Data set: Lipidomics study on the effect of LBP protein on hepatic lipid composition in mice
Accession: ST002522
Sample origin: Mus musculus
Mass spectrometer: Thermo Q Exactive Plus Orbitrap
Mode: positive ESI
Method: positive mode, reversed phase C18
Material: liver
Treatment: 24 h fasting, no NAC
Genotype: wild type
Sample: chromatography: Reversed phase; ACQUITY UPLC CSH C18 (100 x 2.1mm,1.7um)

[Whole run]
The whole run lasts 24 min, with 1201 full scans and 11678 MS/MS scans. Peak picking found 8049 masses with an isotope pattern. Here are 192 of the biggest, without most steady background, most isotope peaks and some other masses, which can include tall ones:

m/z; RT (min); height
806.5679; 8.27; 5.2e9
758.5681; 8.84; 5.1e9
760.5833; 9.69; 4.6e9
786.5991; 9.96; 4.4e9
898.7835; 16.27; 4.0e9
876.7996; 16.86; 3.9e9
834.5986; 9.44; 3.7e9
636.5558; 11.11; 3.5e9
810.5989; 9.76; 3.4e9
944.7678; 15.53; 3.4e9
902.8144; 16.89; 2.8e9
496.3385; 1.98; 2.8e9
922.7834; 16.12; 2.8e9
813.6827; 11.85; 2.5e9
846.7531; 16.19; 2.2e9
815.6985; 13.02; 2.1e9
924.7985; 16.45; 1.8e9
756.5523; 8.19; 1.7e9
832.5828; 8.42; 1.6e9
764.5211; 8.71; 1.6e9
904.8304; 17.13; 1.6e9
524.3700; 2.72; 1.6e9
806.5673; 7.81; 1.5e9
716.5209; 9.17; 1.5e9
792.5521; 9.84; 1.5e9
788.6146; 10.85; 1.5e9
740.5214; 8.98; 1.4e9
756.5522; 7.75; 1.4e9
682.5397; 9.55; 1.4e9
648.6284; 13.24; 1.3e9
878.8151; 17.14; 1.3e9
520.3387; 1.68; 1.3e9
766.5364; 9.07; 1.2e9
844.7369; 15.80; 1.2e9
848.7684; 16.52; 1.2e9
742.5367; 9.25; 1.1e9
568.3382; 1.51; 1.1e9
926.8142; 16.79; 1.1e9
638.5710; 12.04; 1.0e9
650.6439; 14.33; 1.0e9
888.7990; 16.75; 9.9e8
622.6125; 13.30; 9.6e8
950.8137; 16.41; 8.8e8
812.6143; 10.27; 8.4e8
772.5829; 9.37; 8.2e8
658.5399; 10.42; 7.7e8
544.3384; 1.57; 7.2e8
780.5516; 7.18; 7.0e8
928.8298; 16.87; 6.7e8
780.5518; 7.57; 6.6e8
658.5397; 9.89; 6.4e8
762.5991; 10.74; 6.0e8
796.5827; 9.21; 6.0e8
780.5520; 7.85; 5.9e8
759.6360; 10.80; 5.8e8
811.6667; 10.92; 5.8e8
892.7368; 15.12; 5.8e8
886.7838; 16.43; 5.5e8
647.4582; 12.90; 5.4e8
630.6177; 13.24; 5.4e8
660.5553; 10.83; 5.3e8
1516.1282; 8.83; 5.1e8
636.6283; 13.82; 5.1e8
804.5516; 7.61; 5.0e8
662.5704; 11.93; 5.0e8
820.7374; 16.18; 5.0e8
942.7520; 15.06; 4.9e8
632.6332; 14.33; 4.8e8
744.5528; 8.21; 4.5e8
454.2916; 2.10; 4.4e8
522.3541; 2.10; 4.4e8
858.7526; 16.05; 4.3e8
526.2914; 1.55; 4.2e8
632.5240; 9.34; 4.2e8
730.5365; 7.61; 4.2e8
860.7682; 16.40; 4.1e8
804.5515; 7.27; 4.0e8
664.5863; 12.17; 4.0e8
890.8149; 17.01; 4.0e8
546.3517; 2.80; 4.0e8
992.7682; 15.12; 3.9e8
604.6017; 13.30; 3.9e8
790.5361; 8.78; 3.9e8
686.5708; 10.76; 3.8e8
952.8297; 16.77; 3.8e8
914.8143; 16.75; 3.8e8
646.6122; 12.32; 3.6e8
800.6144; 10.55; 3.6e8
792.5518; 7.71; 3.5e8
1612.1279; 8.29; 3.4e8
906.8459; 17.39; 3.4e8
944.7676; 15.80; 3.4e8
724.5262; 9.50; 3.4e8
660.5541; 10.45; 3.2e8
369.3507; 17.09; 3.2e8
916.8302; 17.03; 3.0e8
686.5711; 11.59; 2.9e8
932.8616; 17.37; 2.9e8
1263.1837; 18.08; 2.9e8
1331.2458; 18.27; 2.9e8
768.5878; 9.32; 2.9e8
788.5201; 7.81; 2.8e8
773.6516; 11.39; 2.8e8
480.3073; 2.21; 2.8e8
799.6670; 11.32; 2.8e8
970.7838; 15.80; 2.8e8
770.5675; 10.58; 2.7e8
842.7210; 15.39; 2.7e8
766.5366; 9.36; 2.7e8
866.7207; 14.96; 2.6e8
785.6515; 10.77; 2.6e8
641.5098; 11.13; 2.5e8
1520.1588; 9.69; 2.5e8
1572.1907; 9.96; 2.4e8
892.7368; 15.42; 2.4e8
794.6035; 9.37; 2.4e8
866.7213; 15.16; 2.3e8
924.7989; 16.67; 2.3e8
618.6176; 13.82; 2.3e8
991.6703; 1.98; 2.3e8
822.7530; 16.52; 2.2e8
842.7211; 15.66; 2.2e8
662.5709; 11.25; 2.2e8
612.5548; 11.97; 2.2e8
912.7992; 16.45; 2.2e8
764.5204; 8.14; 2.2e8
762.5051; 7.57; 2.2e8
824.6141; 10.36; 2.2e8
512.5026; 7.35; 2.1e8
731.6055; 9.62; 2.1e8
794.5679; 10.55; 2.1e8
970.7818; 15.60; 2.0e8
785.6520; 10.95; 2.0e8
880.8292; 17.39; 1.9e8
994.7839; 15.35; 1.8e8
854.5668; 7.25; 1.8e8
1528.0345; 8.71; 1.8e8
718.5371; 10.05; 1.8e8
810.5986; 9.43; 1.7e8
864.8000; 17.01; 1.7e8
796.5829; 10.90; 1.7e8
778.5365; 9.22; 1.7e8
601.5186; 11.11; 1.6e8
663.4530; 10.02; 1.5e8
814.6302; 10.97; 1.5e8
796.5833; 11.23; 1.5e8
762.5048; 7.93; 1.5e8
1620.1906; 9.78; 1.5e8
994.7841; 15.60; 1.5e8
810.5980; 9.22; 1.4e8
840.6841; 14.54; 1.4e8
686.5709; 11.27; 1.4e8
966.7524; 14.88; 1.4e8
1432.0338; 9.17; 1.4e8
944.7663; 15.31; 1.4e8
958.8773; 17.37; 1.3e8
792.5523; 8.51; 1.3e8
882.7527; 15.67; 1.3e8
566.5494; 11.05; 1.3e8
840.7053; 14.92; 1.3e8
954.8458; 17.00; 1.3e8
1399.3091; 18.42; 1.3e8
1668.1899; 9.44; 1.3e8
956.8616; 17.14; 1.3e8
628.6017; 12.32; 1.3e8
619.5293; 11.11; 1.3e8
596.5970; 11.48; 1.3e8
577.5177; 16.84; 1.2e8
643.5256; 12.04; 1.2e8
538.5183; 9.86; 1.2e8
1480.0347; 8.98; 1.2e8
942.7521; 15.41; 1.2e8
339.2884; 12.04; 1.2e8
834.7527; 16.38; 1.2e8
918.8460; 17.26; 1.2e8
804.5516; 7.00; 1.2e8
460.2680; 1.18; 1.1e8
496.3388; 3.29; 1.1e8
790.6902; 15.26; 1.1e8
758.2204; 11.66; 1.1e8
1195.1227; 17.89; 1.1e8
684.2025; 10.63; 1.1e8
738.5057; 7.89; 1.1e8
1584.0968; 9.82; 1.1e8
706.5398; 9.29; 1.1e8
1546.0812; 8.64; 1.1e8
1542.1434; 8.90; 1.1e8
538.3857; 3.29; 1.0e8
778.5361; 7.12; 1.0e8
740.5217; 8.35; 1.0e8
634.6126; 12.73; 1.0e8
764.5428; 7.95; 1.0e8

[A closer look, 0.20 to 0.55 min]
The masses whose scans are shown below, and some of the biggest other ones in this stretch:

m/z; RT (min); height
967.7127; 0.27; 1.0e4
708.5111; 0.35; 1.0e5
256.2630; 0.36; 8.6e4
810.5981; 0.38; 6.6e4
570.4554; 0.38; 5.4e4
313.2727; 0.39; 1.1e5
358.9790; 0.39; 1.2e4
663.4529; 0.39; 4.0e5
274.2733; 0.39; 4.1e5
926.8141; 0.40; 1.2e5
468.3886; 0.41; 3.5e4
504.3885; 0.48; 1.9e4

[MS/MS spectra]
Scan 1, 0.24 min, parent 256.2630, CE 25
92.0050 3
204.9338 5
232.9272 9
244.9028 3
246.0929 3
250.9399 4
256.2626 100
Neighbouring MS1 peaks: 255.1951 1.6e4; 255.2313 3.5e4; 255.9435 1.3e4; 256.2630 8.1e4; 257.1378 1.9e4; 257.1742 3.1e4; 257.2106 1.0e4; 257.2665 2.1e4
Best ion formula, uncertain: C16H34NO+. The call may need more than this one scan.

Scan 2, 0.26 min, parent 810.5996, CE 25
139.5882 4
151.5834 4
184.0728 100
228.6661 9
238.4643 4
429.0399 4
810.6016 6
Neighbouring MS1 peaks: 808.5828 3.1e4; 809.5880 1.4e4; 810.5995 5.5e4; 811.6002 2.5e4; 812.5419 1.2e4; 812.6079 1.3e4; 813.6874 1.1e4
Likely formula C46H84NO8P ([M+H]+, ion C46H85NO8P+). Likely class: Glycerophospholipids. A better scan would help confirm this.
Peaks: 810.6016: precursor; 184.0728: C5H15NO4P+

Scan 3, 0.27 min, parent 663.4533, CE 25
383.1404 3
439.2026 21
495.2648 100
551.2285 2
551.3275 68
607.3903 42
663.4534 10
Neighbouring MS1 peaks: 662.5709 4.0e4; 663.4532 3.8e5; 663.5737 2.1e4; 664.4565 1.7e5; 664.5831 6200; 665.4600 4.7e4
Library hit: Tris(2,4-di-tert-butylphenyl)phosphate; C42H63O4P; [M+H]+; CC(C)(C)c1ccc(OP(=O)(Oc2ccc(C(C)(C)C)cc2C(C)(C)C)Oc2ccc(C(C)(C)C)cc2C(C)(C)C)c(C(C)(C)C)c1. Class: Organic phosphoric acids and derivatives.
Peaks: 663.4534: precursor; 607.3903: C38H56O4P+ loss of C4H8; 551.3275: C34H48O4P+; 495.2648: C30H40O4P+; 439.2026: C26H32O4P+; 383.1404: C22H24O4P+

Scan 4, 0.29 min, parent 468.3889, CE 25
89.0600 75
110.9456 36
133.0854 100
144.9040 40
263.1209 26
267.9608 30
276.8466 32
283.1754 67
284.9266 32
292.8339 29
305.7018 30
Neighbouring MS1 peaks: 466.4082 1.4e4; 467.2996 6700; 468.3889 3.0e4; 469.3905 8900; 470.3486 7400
Likely formula C24H50O7 ([M+NH4]+, ion C24H54NO7+). Much of the strong signal is not assigned to this ion.

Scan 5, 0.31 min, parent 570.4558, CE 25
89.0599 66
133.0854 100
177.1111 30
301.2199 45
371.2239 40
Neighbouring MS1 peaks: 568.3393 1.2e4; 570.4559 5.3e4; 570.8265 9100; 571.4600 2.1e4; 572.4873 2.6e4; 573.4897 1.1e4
Best ion formula, uncertain: C29H64NO9+.
Peaks: 133.0854: C6H13O3+; 89.0599: C4H9O2+

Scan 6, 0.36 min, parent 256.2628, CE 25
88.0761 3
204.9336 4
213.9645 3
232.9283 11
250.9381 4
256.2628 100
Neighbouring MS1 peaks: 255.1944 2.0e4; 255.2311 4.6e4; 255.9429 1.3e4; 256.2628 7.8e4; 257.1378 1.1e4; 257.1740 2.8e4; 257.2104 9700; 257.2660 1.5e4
Best ion formula, uncertain: C16H34NO+.

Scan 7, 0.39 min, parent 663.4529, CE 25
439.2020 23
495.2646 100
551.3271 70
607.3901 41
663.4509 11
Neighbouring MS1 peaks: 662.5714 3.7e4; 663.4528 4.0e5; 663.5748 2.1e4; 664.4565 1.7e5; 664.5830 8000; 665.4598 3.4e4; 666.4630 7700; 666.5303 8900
C42H63O4P, seen as [M+H]+. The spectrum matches Tris(2,4-di-tert-butylphenyl)phosphate, CC(C)(C)c1ccc(OP(=O)(Oc2ccc(C(C)(C)C)cc2C(C)(C)C)Oc2ccc(C(C)(C)C)cc2C(C)(C)C)c(C(C)(C)C)c1 (MSI level 2). (Organic acids and derivatives > Organic phosphoric acids and derivatives).
Peaks: 663.4509: precursor; 607.3901: C38H56O4P+ loss of C4H8; 551.3271: C34H48O4P+; 495.2646: C30H40O4P+; 439.2020: C26H32O4P+

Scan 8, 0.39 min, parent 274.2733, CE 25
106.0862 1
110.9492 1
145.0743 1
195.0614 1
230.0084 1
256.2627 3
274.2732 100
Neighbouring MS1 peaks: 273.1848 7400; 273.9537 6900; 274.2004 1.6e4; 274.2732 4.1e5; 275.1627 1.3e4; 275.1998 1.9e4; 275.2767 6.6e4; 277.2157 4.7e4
Composition C16H36NO2+; not identified further.

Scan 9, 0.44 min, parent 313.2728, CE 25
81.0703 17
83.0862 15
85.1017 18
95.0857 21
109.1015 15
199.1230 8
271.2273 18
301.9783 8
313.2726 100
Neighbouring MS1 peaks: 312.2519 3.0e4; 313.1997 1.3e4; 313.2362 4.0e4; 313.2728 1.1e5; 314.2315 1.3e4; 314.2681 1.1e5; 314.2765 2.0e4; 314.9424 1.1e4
Composition C19H37O3+; not identified further. Likely class: Glycerolipids.
Peaks: 313.2726: precursor; 271.2273: C16H31O3+ loss of C3H6; 109.1015: C8H13+; 95.0857: C7H11+; 85.1017: C6H13+; 83.0862: C6H11+; 81.0703: C6H9+

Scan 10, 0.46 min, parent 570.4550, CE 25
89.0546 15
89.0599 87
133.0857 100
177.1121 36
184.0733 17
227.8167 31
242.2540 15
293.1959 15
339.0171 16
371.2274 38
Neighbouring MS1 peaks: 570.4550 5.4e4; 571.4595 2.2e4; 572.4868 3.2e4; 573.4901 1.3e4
Likely formula C29H60O9 ([M+NH4]+, ion C29H64NO9+). Likely class: Organooxygen compounds.
Peaks: 371.2274: C16H35O9+; 293.1959: C14H29O6+; 177.1121: C8H17O4+; 133.0857: C6H13O3+; 89.0599: C4H9O2+
Possible structures for C29H60O9 [M+NH4]+ (probability): CCCCCCCCCCCC(C)OCCOCCOCCOCCOCCOCCOCCOCCO 26%; CCCCCCCCCCCCCOCCOCCOCCOCCOCCOCCOCCOCCO 14%; CCCCCCCCCCC(CC)OCCOCCOCCOCCOCCOCCOCCOCCO (in silico) 4%; CCCCCCC(CCCCCC)OCCOCCOCCOCCOCCOCCOCCOCCO (in silico) 3%; something else 53%

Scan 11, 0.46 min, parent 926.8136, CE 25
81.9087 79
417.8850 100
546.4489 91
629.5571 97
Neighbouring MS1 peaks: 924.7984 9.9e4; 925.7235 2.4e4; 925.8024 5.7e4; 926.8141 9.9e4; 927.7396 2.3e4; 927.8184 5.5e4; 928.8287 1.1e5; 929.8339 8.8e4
Best ion formula, uncertain: C59H108NO6+.

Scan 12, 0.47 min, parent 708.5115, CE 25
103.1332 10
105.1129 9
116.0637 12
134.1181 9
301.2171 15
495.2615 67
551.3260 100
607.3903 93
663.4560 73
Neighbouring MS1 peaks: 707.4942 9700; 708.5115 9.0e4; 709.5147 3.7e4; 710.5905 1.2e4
Losses from the precursor: C2H7N to 663.4560. Low-mass fragments fit 134.1181 C6H16NO2+, 105.1129 C3H13N4+.

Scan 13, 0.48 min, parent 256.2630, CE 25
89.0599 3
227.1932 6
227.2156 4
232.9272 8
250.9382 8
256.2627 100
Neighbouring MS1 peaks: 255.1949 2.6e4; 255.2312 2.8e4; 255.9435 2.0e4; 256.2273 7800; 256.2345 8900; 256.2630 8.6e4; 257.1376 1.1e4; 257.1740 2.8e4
Best ion formula, uncertain: C16H34NO+.

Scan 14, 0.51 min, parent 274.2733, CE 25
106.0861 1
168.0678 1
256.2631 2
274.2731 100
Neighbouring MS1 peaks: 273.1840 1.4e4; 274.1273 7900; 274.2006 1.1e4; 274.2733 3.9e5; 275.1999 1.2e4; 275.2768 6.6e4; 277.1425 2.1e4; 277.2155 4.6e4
Composition C16H36NO2+; not identified further.
Peaks: 274.2731: precursor; 256.2631: C16H34NO+ loss of H2O; 106.0861: C4H12NO2+

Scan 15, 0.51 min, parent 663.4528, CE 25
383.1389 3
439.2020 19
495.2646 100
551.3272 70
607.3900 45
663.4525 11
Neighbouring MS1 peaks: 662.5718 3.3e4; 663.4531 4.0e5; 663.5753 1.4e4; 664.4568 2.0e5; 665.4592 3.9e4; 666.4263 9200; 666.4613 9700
Level 2: Tris(2,4-di-tert-butylphenyl)phosphate | C42H63O4P | [M+H]+ | CC(C)(C)c1ccc(OP(=O)(Oc2ccc(C(C)(C)C)cc2C(C)(C)C)Oc2ccc(C(C)(C)C)cc2C(C)(C)C)c(C(C)(C)C)c1. Compound class: Organic acids and derivatives > Organic phosphoric acids and derivatives.
Peaks: 663.4525: precursor; 607.3900: C38H56O4P+ loss of C4H8; 551.3272: C34H48O4P+; 495.2646: C30H40O4P+; 439.2020: C26H32O4P+

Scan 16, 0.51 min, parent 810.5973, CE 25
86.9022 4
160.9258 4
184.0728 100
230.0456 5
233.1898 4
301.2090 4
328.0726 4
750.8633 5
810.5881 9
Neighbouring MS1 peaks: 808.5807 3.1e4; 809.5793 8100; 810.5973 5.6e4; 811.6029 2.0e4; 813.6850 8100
Fragments are those of a phosphatidylcholine. Mass fits PC 38:4, C46H84NO8P, as [M+H]+.
Peaks: 230.0456: C12H8NO4+; 184.0728: C5H15NO4P+

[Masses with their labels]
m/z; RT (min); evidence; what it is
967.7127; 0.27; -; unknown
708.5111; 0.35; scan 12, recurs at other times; unknown (perhaps background, or a peak's tail)
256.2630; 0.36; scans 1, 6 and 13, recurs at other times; tentatively C16H34NO+ (perhaps background, or a peak's tail)
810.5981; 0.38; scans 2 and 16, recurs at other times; PC 38:4, C46H84NO8P [M+H]+ (perhaps background, or a peak's tail)
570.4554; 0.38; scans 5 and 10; probably C29H60O9 [M+NH4]+
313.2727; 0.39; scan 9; C19H37O3+
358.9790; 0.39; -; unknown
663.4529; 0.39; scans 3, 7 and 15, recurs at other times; putatively Tris(2,4-di-tert-butylphenyl)phosphate, C42H63O4P [M+H]+, usually a lab contaminant (perhaps background, or a peak's tail)
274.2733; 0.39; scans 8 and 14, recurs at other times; probably C16H36NO2+ (perhaps background, or a peak's tail)
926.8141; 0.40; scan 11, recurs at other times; tentatively C59H108NO6+ (perhaps background, or a peak's tail)
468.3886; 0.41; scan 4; probably C24H50O7 [M+NH4]+ (the spectrum may be mixed)
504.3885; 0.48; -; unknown